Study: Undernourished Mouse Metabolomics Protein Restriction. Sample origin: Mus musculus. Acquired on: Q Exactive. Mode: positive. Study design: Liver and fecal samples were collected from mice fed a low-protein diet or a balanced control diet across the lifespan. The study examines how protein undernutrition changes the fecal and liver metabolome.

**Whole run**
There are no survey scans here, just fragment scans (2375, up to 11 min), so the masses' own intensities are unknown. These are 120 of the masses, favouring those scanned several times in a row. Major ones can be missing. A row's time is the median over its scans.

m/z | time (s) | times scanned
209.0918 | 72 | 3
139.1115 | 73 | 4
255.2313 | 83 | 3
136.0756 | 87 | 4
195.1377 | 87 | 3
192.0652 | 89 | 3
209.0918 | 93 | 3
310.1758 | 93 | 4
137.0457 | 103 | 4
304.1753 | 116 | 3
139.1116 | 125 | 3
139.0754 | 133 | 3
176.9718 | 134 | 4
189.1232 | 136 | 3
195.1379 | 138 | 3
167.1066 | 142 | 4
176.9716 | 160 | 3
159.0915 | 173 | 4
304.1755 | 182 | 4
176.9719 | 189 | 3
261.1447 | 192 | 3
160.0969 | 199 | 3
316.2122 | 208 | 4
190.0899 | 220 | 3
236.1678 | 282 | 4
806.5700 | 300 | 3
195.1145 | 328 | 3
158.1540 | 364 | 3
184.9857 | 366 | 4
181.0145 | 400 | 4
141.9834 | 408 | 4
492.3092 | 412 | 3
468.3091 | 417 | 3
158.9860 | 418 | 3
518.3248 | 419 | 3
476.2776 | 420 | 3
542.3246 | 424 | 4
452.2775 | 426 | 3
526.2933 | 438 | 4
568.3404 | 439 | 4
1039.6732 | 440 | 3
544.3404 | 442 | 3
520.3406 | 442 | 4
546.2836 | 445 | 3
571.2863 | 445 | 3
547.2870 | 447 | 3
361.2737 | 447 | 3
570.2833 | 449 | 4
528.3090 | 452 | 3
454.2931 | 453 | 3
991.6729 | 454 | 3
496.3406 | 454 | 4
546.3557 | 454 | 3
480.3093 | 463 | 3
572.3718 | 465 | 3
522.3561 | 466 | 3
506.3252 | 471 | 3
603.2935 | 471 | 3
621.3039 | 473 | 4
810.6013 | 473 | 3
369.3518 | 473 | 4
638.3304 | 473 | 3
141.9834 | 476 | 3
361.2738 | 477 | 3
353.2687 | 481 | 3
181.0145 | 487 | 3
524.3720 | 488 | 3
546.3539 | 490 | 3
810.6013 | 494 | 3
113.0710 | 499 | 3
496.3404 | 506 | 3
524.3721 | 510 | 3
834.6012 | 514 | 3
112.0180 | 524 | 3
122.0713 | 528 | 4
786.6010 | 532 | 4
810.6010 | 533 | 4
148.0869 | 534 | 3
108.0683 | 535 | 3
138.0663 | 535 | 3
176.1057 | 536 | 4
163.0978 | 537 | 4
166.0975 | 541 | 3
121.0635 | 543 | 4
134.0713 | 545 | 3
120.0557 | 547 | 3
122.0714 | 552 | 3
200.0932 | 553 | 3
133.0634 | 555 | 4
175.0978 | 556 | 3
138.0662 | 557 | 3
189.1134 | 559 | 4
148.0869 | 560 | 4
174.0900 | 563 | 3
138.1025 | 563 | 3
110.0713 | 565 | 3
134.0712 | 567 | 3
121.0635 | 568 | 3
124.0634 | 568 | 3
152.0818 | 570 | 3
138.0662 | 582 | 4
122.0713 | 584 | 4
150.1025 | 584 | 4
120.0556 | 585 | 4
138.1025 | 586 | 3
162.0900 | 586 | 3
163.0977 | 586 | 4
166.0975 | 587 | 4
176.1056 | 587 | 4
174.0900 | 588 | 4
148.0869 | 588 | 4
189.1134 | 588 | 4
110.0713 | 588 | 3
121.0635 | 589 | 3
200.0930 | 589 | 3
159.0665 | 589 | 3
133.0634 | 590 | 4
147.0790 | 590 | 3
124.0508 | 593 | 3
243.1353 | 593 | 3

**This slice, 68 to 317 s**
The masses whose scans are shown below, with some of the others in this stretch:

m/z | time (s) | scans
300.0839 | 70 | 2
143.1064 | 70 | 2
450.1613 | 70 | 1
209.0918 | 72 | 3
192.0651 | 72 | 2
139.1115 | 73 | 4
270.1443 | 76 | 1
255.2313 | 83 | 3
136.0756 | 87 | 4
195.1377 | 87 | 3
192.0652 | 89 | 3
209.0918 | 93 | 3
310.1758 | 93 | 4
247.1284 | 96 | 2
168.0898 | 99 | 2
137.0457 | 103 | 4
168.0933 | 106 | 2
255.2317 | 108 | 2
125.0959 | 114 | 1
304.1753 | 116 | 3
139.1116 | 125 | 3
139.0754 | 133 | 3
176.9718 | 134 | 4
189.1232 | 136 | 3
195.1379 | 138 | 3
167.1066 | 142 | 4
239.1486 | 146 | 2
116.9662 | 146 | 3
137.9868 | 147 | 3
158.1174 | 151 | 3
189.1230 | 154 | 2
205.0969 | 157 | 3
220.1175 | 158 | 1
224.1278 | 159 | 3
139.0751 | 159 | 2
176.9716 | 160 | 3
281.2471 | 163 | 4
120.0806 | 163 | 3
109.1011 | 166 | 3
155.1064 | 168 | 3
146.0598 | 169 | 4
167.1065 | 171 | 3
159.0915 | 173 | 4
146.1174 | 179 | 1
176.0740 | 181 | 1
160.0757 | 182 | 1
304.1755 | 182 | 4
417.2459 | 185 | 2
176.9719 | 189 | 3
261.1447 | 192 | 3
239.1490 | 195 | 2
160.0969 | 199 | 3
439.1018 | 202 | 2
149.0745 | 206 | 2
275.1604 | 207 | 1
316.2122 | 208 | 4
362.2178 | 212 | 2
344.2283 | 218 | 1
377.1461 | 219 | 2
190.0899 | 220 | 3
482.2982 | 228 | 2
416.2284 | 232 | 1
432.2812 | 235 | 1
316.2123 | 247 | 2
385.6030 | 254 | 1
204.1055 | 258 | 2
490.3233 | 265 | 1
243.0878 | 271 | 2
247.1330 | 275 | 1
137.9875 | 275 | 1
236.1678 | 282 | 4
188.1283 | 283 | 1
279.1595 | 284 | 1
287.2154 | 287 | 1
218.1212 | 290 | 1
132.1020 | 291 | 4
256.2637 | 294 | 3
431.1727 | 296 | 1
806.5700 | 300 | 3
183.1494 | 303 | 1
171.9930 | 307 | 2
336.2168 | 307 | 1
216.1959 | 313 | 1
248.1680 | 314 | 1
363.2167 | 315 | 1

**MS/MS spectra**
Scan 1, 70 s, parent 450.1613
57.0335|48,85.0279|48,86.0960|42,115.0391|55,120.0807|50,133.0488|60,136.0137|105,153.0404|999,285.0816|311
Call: Low-mass fragments fit 120.0807 C8H10N+, 115.0391 C5H7O3+. No formula scored well. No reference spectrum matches.

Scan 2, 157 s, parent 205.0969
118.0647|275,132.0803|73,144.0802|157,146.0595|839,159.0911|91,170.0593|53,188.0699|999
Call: Putatively Tryptophan (C11H12N2O2, [M+H]+): NC(Cc1c[nH]c2ccccc12)C(=O)O Could also be O=C(O)CNCc1c[nH]c2ccccc12.
Peak assignments: 118.0647 = C8H8N+ loss of C3H5NO2 | 132.0803 = C9H10N+ loss of C2H3NO2 | 144.0802 = C10H10N+ loss of CH3NO2 | 146.0595 = C9H8NO+ loss of C2H5NO | 159.0911 = C10H11N2+ loss of CH2O2 | 170.0593 = C11H8NO+ loss of H2O + NH3 | 188.0699 = C11H10NO2+ loss of NH3

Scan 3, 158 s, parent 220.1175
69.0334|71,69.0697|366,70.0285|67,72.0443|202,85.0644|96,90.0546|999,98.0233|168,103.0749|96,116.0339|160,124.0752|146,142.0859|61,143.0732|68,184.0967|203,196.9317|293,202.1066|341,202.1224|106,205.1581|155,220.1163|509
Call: Tentative: pantothenic acid (C9H17NO5, [M+H]+), CC(C)(CO)C(O)C(=O)NCCC(=O)O, or a close isomer.
Peak assignments: 69.0697 = C5H9+ | 70.0285 = C3H4NO+ | 72.0443 = C3H6NO+ | 85.0644 = C5H9O+ | 90.0546 = C3H8NO2+ | 98.0233 = C4H4NO2+ | 103.0749 = C5H11O2+ | 116.0339 = C4H6NO3+ | 124.0752 = C7H10NO+ | 142.0859 = C7H12NO2+ loss of C2H6O3 | 184.0967 = C9H14NO3+ loss of 2 H2O | 202.1066 = C9H16NO4+ loss of H2O | 220.1163 = precursor

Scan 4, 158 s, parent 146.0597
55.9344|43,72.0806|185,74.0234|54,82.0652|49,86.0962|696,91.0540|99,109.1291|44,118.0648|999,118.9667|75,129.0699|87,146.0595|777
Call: The ion is C9H8NO+.
Peak assignments: 91.0540 = C7H7+ loss of C2HNO | 118.0648 = C8H8N+ loss of CO | 146.0595 = precursor

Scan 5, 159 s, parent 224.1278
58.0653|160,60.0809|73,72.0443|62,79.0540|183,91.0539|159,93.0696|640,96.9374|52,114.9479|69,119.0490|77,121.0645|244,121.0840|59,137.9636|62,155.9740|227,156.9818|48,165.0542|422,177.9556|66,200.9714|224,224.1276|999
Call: The ion is C12H18NO3+.
Peak assignments: 58.0653 = C3H8N+ | 60.0809 = C3H10N+ | 72.0443 = C3H6NO+ | 79.0540 = C6H7+ | 91.0539 = C7H7+ | 93.0696 = C7H9+ | 119.0490 = C8H7O+ | 121.0645 = C8H9O+ | 165.0542 = C9H9O3+ loss of C3H9N | 224.1276 = precursor

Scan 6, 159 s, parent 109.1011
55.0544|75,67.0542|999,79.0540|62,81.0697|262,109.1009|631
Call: The ion is C8H13+.
Peak assignments: 55.0544 = C4H7+ loss of C4H6 | 67.0542 = C5H7+ loss of C3H6 | 79.0540 = C6H7+ loss of C2H6 | 81.0697 = C6H9+ loss of C2H4 | 109.1009 = precursor

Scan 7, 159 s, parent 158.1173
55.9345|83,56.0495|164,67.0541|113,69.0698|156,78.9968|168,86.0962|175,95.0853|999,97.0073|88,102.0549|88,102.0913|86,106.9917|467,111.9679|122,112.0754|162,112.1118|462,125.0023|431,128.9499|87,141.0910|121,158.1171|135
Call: The ion is C8H16NO2+.
Peak assignments: 56.0495 = C3H6N+ | 67.0541 = C5H7+ loss of C3H9NO2 | 69.0698 = C5H9+ loss of C3H7NO2 | 86.0962 = C5H12N+ loss of C3H4O2 | 95.0853 = C7H11+ loss of CH5NO2 | 102.0549 = C4H8NO2+ loss of C4H8 | 102.0913 = C5H12NO+ loss of C3H4O | 112.0754 = C6H10NO+ loss of C2H6O | 112.1118 = C7H14N+ loss of CH2O2 | 141.0910 = C8H13O2+ loss of NH3 | 158.1171 = precursor
Structure candidates for C8H15NO2 [M+H]+, most likely first: 2-aminooct-4-enoic acid, CCCC=CCC(N)C(=O)O, p=12% | 2-amino-6-methylhept-5-enoic acid, CC(C)=CCCC(N)C(=O)O, p=3% | something else, p=85%

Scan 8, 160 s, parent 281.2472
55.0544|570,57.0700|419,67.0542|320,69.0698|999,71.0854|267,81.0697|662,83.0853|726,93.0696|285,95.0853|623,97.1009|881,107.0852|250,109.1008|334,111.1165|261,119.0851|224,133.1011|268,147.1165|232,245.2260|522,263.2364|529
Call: The ion is C18H33O2+. Class: Fatty Acyls.
Peak assignments: 55.0544 = C4H7+ | 57.0700 = C4H9+ | 67.0542 = C5H7+ | 69.0698 = C5H9+ | 71.0854 = C5H11+ | 81.0697 = C6H9+ | 83.0853 = C6H11+ | 93.0696 = C7H9+ | 95.0853 = C7H11+ | 97.1009 = C7H13+ | 107.0852 = C8H11+ | 109.1008 = C8H13+ | 111.1165 = C8H15+ | 119.0851 = C9H11+ | 133.1011 = C10H13+ | 147.1165 = C11H15+ | 245.2260 = C18H29+ loss of 2 H2O | 263.2364 = C18H31O+ loss of H2O

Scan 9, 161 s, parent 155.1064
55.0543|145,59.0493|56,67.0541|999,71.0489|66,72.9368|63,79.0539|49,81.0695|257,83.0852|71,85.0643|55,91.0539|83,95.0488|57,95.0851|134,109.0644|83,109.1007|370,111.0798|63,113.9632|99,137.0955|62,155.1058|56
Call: C9H15O2+; most likely C9H14O2 as [M+H]+. No structure assigned.
Peak assignments: 55.0543 = C4H7+ | 59.0493 = C3H7O+ loss of C6H8O | 67.0541 = C5H7+ loss of C4H8O2 | 71.0489 = C4H7O+ loss of C5H8O | 79.0539 = C6H7+ loss of C3H8O2 | 81.0695 = C6H9+ loss of C3H6O2 | 83.0852 = C6H11+ loss of C3H4O2 | 85.0643 = C5H9O+ loss of C4H6O | 91.0539 = C7H7+ | 95.0488 = C6H7O+ loss of C3H8O | 95.0851 = C7H11+ loss of C2H4O2 | 109.0644 = C7H9O+ loss of C2H6O | 109.1007 = C8H13+ loss of CH2O2 | 111.0798 = C7H11O+ loss of C2H4O | 137.0955 = C9H13O+ loss of H2O | 155.1058 = precursor
Structure candidates for C9H14O2 [M+H]+, most likely first: 5-pent-1-enyloxolan-2-one, CCCC=CC1CCC(=O)O1, p=21% | something else, p=79%

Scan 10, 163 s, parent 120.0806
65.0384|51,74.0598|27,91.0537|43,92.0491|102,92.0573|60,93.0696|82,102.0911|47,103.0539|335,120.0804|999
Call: The ion is C8H10N+. Class: Organonitrogen compounds.
Peak assignments: 65.0384 = C5H5+ loss of C3H5N | 91.0537 = C7H7+ loss of CH3N | 92.0491 = C6H6N+ loss of C2H4 | 93.0696 = C7H9+ loss of HCN | 103.0539 = C8H7+ loss of NH3 | 120.0804 = precursor

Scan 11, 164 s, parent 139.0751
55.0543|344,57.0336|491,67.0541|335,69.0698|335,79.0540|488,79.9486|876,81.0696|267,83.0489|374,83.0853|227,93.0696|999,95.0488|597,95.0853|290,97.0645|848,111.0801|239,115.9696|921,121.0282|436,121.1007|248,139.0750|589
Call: The ion is C8H11O2+.
Peak assignments: 55.0543 = C4H7+ loss of C4H4O2 | 57.0336 = C3H5O+ loss of C5H6O | 67.0541 = C5H7+ loss of C3H4O2 | 69.0698 = C5H9+ loss of C3H2O2 | 79.0540 = C6H7+ loss of C2H4O2 | 81.0696 = C6H9+ loss of C2H2O2 | 83.0489 = C5H7O+ loss of C3H4O | 83.0853 = C6H11+ loss of C2O2 | 93.0696 = C7H9+ loss of CH2O2 | 95.0488 = C6H7O+ loss of C2H4O | 95.0853 = C7H11+ loss of CO2 | 97.0645 = C6H9O+ loss of C2H2O | 111.0801 = C7H11O+ loss of CO | 139.0750 = precursor

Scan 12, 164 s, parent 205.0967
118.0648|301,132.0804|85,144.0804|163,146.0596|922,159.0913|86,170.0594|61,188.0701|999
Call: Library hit: Tryptophan; C11H12N2O2; [M+H]+; NC(Cc1c[nH]c2ccccc12)C(=O)O. The isomer O=C(O)CNCc1c[nH]c2ccccc12 fits about as well. Belongs to Organoheterocyclic compounds > Indoles and derivatives.
Peak assignments: 118.0648 = C8H8N+ loss of C3H5NO2 | 132.0804 = C9H10N+ loss of C2H3NO2 | 144.0804 = C10H10N+ loss of CH3NO2 | 146.0596 = C9H8NO+ loss of C2H5NO | 159.0913 = C10H11N2+ loss of CH2O2 | 170.0594 = C11H8NO+ loss of H2O + NH3 | 188.0701 = C11H10NO2+ loss of NH3

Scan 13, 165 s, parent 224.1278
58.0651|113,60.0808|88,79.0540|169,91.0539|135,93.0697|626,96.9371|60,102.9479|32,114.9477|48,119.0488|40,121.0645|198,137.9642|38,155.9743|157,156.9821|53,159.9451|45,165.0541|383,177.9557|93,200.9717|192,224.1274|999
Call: The ion is C12H18NO3+.
Peak assignments: 58.0651 = C3H8N+ | 60.0808 = C3H10N+ | 79.0540 = C6H7+ | 91.0539 = C7H7+ | 93.0697 = C7H9+ | 119.0488 = C8H7O+ | 121.0645 = C8H9O+ | 165.0541 = C9H9O3+ loss of C3H9N | 224.1274 = precursor

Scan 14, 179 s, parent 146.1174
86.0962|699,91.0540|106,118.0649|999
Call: The ion is C7H16NO2+. Much of the strong signal is not assigned to this ion.

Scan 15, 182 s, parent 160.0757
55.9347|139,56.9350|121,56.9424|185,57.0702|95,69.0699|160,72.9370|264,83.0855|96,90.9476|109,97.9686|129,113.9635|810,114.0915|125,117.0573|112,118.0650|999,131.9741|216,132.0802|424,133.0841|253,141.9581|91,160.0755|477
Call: Likely Indole-3-acetaldehyde, O=CCc1c[nH]c2ccccc12 (C10H9NO, [M+H]+).

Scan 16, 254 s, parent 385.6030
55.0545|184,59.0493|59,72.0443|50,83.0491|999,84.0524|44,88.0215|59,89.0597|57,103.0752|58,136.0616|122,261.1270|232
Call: Low-mass fragments fit 136.0616 C5H6N5+, 103.0752 C5H11O2+, 89.0597 C4H9O2+, 83.0491 C5H7O+, 59.0493 C3H7O+, 55.0545 C4H7+. No formula scored well. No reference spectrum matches.

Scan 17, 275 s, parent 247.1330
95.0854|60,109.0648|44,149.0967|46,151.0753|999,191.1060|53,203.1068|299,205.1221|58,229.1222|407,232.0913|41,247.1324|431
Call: The ion is C15H19O3+. Class: Benzopyrans.
Peak assignments: 95.0854 = C7H11+ | 109.0648 = C7H9O+ | 149.0967 = C10H13O+ loss of C5H6O2 | 151.0753 = C9H11O2+ loss of C6H8O | 191.1060 = C12H15O2+ loss of C3H4O | 203.1068 = C13H15O2+ loss of C2H4O | 205.1221 = C13H17O2+ loss of C2H2O | 229.1222 = C15H17O2+ loss of H2O | 247.1324 = precursor

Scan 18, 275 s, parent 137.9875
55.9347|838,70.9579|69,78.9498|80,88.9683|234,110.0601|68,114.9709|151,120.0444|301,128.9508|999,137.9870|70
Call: Likely inorganic or metal-containing ion.

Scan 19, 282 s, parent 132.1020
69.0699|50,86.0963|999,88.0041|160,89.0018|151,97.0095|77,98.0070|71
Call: C6H14NO2+; most likely C6H13NO2 as [M+H]+. No structure assigned. Class: Carboxylic acids and derivatives.
Peak assignments: 69.0699 = C5H9+ loss of CH5NO2 | 86.0963 = C5H12N+ loss of CH2O2
Structure candidates for C6H13NO2 [M+H]+, most likely first: Leucine, CC(C)CC(N)C(=O)O, p=13% | Isoleucine, CCC(C)C(N)C(=O)O, p=6% | Norleucine, CCCCC(N)C(=O)O, p=4% | something else, p=77%

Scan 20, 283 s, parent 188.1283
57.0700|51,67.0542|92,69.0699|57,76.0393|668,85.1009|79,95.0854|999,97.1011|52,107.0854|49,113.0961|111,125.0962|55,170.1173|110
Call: The ion is C9H18NO3+.
Peak assignments: 57.0700 = C4H9+ | 67.0542 = C5H7+ | 69.0699 = C5H9+ | 76.0393 = C2H6NO2+ | 85.1009 = C6H13+ | 95.0854 = C7H11+ loss of C2H7NO3 | 97.1011 = C7H13+ loss of C2H5NO3 | 107.0854 = C8H11+ | 113.0961 = C7H13O+ loss of C2H5NO2 | 125.0962 = C8H13O+ loss of CH5NO2 | 170.1173 = C9H16NO2+ loss of H2O

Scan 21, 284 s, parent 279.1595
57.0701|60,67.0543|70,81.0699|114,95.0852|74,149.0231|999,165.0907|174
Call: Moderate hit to Dibutyl phthalate, CCCCOC(=O)c1ccccc1C(=O)OCCCC; C16H22O4 as [M+H]+. The formula is firmer than the structure.
Peak assignments: 57.0701 = C4H9+ | 67.0543 = C5H7+ | 81.0699 = C6H9+ | 95.0852 = C7H11+ | 149.0231 = C8H5O3+

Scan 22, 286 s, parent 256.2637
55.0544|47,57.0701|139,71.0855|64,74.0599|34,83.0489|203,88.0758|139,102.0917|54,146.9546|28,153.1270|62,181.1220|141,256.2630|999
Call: C16H34NO+; most likely C16H33NO as [M+H]+. No structure assigned.
Peak assignments: 55.0544 = C4H7+ | 57.0701 = C4H9+ | 71.0855 = C5H11+ | 74.0599 = C3H8NO+ | 83.0489 = C5H7O+ | 88.0758 = C4H10NO+ | 102.0917 = C5H12NO+ | 256.2630 = precursor
Structure candidates for C16H33NO [M+H]+, most likely first: Palmitamide, CCCCCCCCCCCCCCCC(N)=O, p=24% | something else, p=76%

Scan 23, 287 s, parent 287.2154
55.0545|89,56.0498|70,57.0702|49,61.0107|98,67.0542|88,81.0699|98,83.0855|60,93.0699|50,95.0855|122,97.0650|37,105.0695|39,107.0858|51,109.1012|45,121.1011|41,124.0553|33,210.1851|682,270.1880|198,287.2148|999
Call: The ion is C15H31N2OS+.
Peak assignments: 55.0545 = C4H7+ | 56.0498 = C3H6N+ | 57.0702 = C4H9+ | 61.0107 = C2H5S+ | 67.0542 = C5H7+ | 81.0699 = C6H9+ | 83.0855 = C6H11+ | 93.0699 = C7H9+ | 95.0855 = C7H11+ | 97.0650 = C6H9O+ | 105.0695 = C8H9+ | 107.0858 = C8H11+ | 109.1012 = C8H13+ | 121.1011 = C9H13+ | 210.1851 = C13H24NO+ loss of C2H7NS | 270.1880 = C15H28NOS+ loss of NH3 | 287.2148 = precursor

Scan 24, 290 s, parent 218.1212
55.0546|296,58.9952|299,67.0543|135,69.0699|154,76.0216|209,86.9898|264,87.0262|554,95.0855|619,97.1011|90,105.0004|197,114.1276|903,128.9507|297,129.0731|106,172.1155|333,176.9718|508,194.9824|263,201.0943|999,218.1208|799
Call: C10H20NO2S+; most likely C10H19NO2S as [M+H]+. No structure assigned. Class: Carboxylic acids and derivatives.
Peak assignments: 55.0546 = C4H7+ | 58.9952 = C2H3S+ | 67.0543 = C5H7+ | 69.0699 = C5H9+ | 76.0216 = C2H6NS+ | 86.9898 = C3H3OS+ | 87.0262 = C4H7S+ | 95.0855 = C7H11+ | 97.1011 = C7H13+ | 105.0004 = C3H5O2S+ | 114.1276 = C7H16N+ | 129.0731 = C7H13S+ loss of C3H7NO2 | 172.1155 = C9H18NS+ loss of CH2O2 | 201.0943 = C10H17O2S+ loss of NH3 | 218.1208 = precursor
Structure candidates for C10H19NO2S [M+H]+, most likely first: 2-hexyl-1,3-thiazolidine-4-carboxylic acid, CCCCCCC1NC(C(=O)O)CS1, p=38% | something else, p=62%

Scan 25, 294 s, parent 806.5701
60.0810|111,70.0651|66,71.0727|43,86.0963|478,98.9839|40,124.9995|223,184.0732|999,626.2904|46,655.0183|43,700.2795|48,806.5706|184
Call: phosphatidylcholine; PC 38:6; C46H80NO8P; [M+H]+. Sum composition; the individual chains are not resolved.
Peak assignments: 60.0810 = C3H10N+ | 70.0651 = C4H8N+ | 86.0963 = C5H12N+ | 98.9839 = H4O4P+ | 124.9995 = C2H6O4P+ | 184.0732 = C5H15NO4P+ | 806.5706 = precursor

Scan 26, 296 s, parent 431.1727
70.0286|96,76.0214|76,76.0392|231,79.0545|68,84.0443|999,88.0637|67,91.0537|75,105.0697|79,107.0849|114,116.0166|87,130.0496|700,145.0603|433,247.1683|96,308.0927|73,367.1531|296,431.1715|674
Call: Low-mass fragments fit 145.0603 C5H9N2O3+, 130.0496 C5H8NO3+, 107.0849 C8H11+, 105.0697 C8H9+, 91.0537 C7H7+, 84.0443 C4H6NO+, 79.0545 C6H7+, 76.0392 C2H6NO2+, 70.0286 C3H4NO+. No formula scored well. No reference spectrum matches.

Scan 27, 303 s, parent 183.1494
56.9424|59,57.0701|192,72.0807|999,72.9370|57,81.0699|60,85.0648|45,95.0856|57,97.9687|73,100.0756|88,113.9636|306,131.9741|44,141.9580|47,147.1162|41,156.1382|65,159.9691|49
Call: C10H19N2O+; most likely C10H18N2O as [M+H]+. No structure assigned.
Peak assignments: 57.0701 = C4H9+ | 72.0807 = C4H10N+ | 81.0699 = C6H9+ | 85.0648 = C5H9O+ loss of C5H10N2 | 95.0856 = C7H11+ loss of C3H8N2O | 100.0756 = C5H10NO+ loss of C5H9N | 156.1382 = C9H18NO+ loss of HCN

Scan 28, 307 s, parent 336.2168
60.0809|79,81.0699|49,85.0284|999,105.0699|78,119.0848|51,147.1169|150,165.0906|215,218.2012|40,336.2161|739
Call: The ion is C19H30NO4+. Class: Fatty Acyls.
Peak assignments: 60.0809 = C3H10N+ | 81.0699 = C6H9+ | 85.0284 = C4H5O2+ | 105.0699 = C8H9+ | 119.0848 = C9H11+ | 147.1169 = C11H15+ | 165.0906 = C10H13O2+ | 336.2161 = precursor

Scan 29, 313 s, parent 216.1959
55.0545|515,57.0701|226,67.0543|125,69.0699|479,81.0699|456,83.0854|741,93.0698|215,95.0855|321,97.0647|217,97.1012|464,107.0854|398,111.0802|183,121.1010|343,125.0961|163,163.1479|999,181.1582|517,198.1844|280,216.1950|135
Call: The ion is C12H26NO2+. Class: Fatty Acyls.
Peak assignments: 55.0545 = C4H7+ | 57.0701 = C4H9+ | 67.0543 = C5H7+ | 69.0699 = C5H9+ | 81.0699 = C6H9+ | 83.0854 = C6H11+ | 93.0698 = C7H9+ | 95.0855 = C7H11+ | 97.0647 = C6H9O+ | 97.1012 = C7H13+ | 107.0854 = C8H11+ | 111.0802 = C7H11O+ | 121.1010 = C9H13+ | 163.1479 = C12H19+ loss of 2 H2O + NH3 | 181.1582 = C12H21O+ loss of H2O + NH3 | 198.1844 = C12H24NO+ loss of H2O | 216.1950 = precursor

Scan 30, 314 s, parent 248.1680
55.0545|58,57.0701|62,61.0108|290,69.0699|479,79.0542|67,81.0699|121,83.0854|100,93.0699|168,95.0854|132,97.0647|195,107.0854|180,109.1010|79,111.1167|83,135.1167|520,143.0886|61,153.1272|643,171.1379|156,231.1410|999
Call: The ion is C12H26NO2S+.
Peak assignments: 55.0545 = C4H7+ | 57.0701 = C4H9+ | 61.0108 = C2H5S+ | 69.0699 = C5H9+ | 79.0542 = C6H7+ | 81.0699 = C6H9+ | 83.0854 = C6H11+ | 93.0699 = C7H9+ | 95.0854 = C7H11+ | 97.0647 = C6H9O+ | 107.0854 = C8H11+ | 109.1010 = C8H13+ | 111.1167 = C8H15+ | 135.1167 = C10H15+ | 143.0886 = C8H15S+ | 153.1272 = C10H17O+ | 171.1379 = C10H19O2+ loss of C2H7NS | 231.1410 = C12H23O2S+ loss of NH3

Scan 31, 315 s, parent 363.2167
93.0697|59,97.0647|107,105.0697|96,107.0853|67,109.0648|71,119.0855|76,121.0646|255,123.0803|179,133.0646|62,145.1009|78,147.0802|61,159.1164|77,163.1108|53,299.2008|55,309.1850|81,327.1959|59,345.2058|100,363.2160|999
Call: C21H31O5+; most likely C21H30O5 as [M+H]+. No structure assigned. Class: Steroids and steroid derivatives.
Peak assignments: 93.0697 = C7H9+ | 97.0647 = C6H9O+ | 105.0697 = C8H9+ | 107.0853 = C8H11+ | 109.0648 = C7H9O+ | 119.0855 = C9H11+ | 121.0646 = C8H9O+ | 123.0803 = C8H11O+ | 133.0646 = C9H9O+ | 145.1009 = C11H13+ | 147.0802 = C10H11O+ | 159.1164 = C12H15+ | 163.1108 = C11H15O+ | 299.2008 = C20H27O2+ loss of CH2O2 + H2O | 309.1850 = C21H25O2+ loss of 3 H2O | 327.1959 = C21H27O3+ loss of 2 H2O | 345.2058 = C21H29O4+ loss of H2O | 363.2160 = precursor
Structure candidates for C21H30O5 [M+H]+, most likely first: Hydrocortisone, CC12CCC(=O)C=C1CCC1C2C(O)CC2(C)C1CCC2(O)C(=O)CO, p=13% | 6-Hydroxycorticosterone, CC12CCC(=O)C=C1C(O)CC1C2C(O)CC2(C)C(C(=O)CO)CCC12, p=7% | CC12CCC(=O)C=C1CCC1C2C(O)CC2(C=O)C(C(O)CO)CCC12, p=6% | CC12CCC(=O)C=C1CCC1C2C(O)CC2(C)C(C(=O)C(O)O)CCC12, p=5% | something else, p=69%

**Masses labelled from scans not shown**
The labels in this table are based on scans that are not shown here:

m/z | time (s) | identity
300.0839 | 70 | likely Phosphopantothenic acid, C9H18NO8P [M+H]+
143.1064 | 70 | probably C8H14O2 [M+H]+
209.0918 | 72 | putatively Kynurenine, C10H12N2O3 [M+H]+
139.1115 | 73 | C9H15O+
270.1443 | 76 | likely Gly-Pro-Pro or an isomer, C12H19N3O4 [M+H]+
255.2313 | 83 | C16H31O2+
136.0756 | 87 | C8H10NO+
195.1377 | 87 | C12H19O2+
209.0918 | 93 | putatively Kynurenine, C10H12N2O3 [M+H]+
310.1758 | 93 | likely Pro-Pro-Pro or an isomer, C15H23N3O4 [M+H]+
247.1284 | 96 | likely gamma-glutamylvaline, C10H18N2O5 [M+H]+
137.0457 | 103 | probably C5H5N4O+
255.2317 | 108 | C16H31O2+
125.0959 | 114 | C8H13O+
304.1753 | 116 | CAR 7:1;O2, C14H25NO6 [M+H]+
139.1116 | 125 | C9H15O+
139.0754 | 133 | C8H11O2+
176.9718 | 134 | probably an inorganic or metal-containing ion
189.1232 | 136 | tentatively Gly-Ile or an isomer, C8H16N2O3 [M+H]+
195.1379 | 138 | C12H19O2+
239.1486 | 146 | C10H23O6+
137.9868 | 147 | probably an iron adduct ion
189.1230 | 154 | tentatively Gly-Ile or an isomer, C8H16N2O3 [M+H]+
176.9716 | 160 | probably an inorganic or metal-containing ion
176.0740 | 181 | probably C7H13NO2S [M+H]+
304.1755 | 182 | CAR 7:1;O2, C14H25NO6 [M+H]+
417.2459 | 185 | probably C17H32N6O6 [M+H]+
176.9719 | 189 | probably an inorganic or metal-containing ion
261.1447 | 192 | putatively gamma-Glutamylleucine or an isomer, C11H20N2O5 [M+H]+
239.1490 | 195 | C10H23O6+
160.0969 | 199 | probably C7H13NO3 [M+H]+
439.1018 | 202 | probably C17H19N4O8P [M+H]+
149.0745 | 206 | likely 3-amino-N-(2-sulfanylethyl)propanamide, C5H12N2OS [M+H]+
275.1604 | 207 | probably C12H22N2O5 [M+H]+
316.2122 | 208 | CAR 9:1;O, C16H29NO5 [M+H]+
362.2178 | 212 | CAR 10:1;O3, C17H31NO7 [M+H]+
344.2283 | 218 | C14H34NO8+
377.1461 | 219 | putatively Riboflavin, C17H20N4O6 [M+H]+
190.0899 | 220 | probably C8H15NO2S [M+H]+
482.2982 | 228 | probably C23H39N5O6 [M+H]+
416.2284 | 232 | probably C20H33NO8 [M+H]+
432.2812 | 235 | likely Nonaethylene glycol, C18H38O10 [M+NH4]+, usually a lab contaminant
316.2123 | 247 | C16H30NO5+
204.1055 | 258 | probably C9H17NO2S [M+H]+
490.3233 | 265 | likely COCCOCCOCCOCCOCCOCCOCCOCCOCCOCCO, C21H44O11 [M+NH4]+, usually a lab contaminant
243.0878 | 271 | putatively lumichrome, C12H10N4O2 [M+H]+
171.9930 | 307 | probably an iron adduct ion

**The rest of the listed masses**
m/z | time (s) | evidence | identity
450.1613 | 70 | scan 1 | unassigned
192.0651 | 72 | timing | probably [M+H-NH3]+ of the molecule that gives 209.0918 (putatively Kynurenine)
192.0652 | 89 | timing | probably [M+H-NH3]+ of the molecule that gives 209.0918 (putatively Kynurenine)
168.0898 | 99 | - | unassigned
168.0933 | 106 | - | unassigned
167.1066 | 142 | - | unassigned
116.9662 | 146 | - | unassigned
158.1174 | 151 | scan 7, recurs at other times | C8H16NO2+ (perhaps background, or a peak's tail)
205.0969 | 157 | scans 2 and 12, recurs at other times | putatively Tryptophan or an isomer, C11H12N2O2 [M+H]+ (perhaps background, or a peak's tail)
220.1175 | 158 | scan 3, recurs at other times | tentatively pantothenic acid or an isomer, C9H17NO5 [M+H]+ (perhaps background, or a peak's tail)
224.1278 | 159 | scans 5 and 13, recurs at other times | C12H18NO3+ (perhaps background, or a peak's tail)
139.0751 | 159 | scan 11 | C8H11O2+
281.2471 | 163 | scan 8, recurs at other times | C18H33O2+ (perhaps background, or a peak's tail)
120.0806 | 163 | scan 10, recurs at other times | C8H10N+ (perhaps background, or a peak's tail)
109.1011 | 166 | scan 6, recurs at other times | C8H13+ (perhaps background, or a peak's tail)
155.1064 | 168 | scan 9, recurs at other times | probably C9H14O2 [M+H]+ (perhaps background, or a peak's tail)
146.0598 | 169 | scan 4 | C9H8NO+
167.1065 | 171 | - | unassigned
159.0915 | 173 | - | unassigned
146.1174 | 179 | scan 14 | probably C7H16NO2+ (the spectrum may be mixed)
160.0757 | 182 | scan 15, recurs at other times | likely Indole-3-acetaldehyde, C10H9NO [M+H]+ (perhaps background, or a peak's tail)
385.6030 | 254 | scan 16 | unassigned
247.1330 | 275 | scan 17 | C15H19O3+
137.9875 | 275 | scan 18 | probably an inorganic or metal-containing ion
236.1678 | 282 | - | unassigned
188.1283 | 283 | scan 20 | C9H18NO3+
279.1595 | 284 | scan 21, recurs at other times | tentatively Dibutyl phthalate or an isomer, C16H22O4 [M+H]+, usually a lab contaminant (perhaps background, or a peak's tail)
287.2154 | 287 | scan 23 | C15H31N2OS+
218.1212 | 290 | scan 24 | probably C10H19NO2S [M+H]+
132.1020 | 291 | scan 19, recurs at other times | probably C6H13NO2 [M+H]+ (perhaps background, or a peak's tail)
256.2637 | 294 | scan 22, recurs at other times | probably C16H33NO [M+H]+ (perhaps background, or a peak's tail)
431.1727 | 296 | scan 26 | unassigned
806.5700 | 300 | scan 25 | PC 38:6, C46H80NO8P [M+H]+
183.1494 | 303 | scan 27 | probably C10H18N2O [M+H]+
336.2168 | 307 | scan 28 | C19H30NO4+
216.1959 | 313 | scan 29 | C12H26NO2+
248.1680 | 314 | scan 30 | C12H26NO2S+
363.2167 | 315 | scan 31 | probably C21H30O5 [M+H]+

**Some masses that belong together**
- At 72 s, 2 masses probably come from one molecule, putatively Kynurenine (C10H12N2O3): 209.0918 [M+H]+ and 192.0651 [M+H-NH3]+.
- At 93 s, 2 masses probably come from one molecule, putatively Kynurenine (C10H12N2O3): 209.0918 [M+H]+ and 192.0652 [M+H-NH3]+.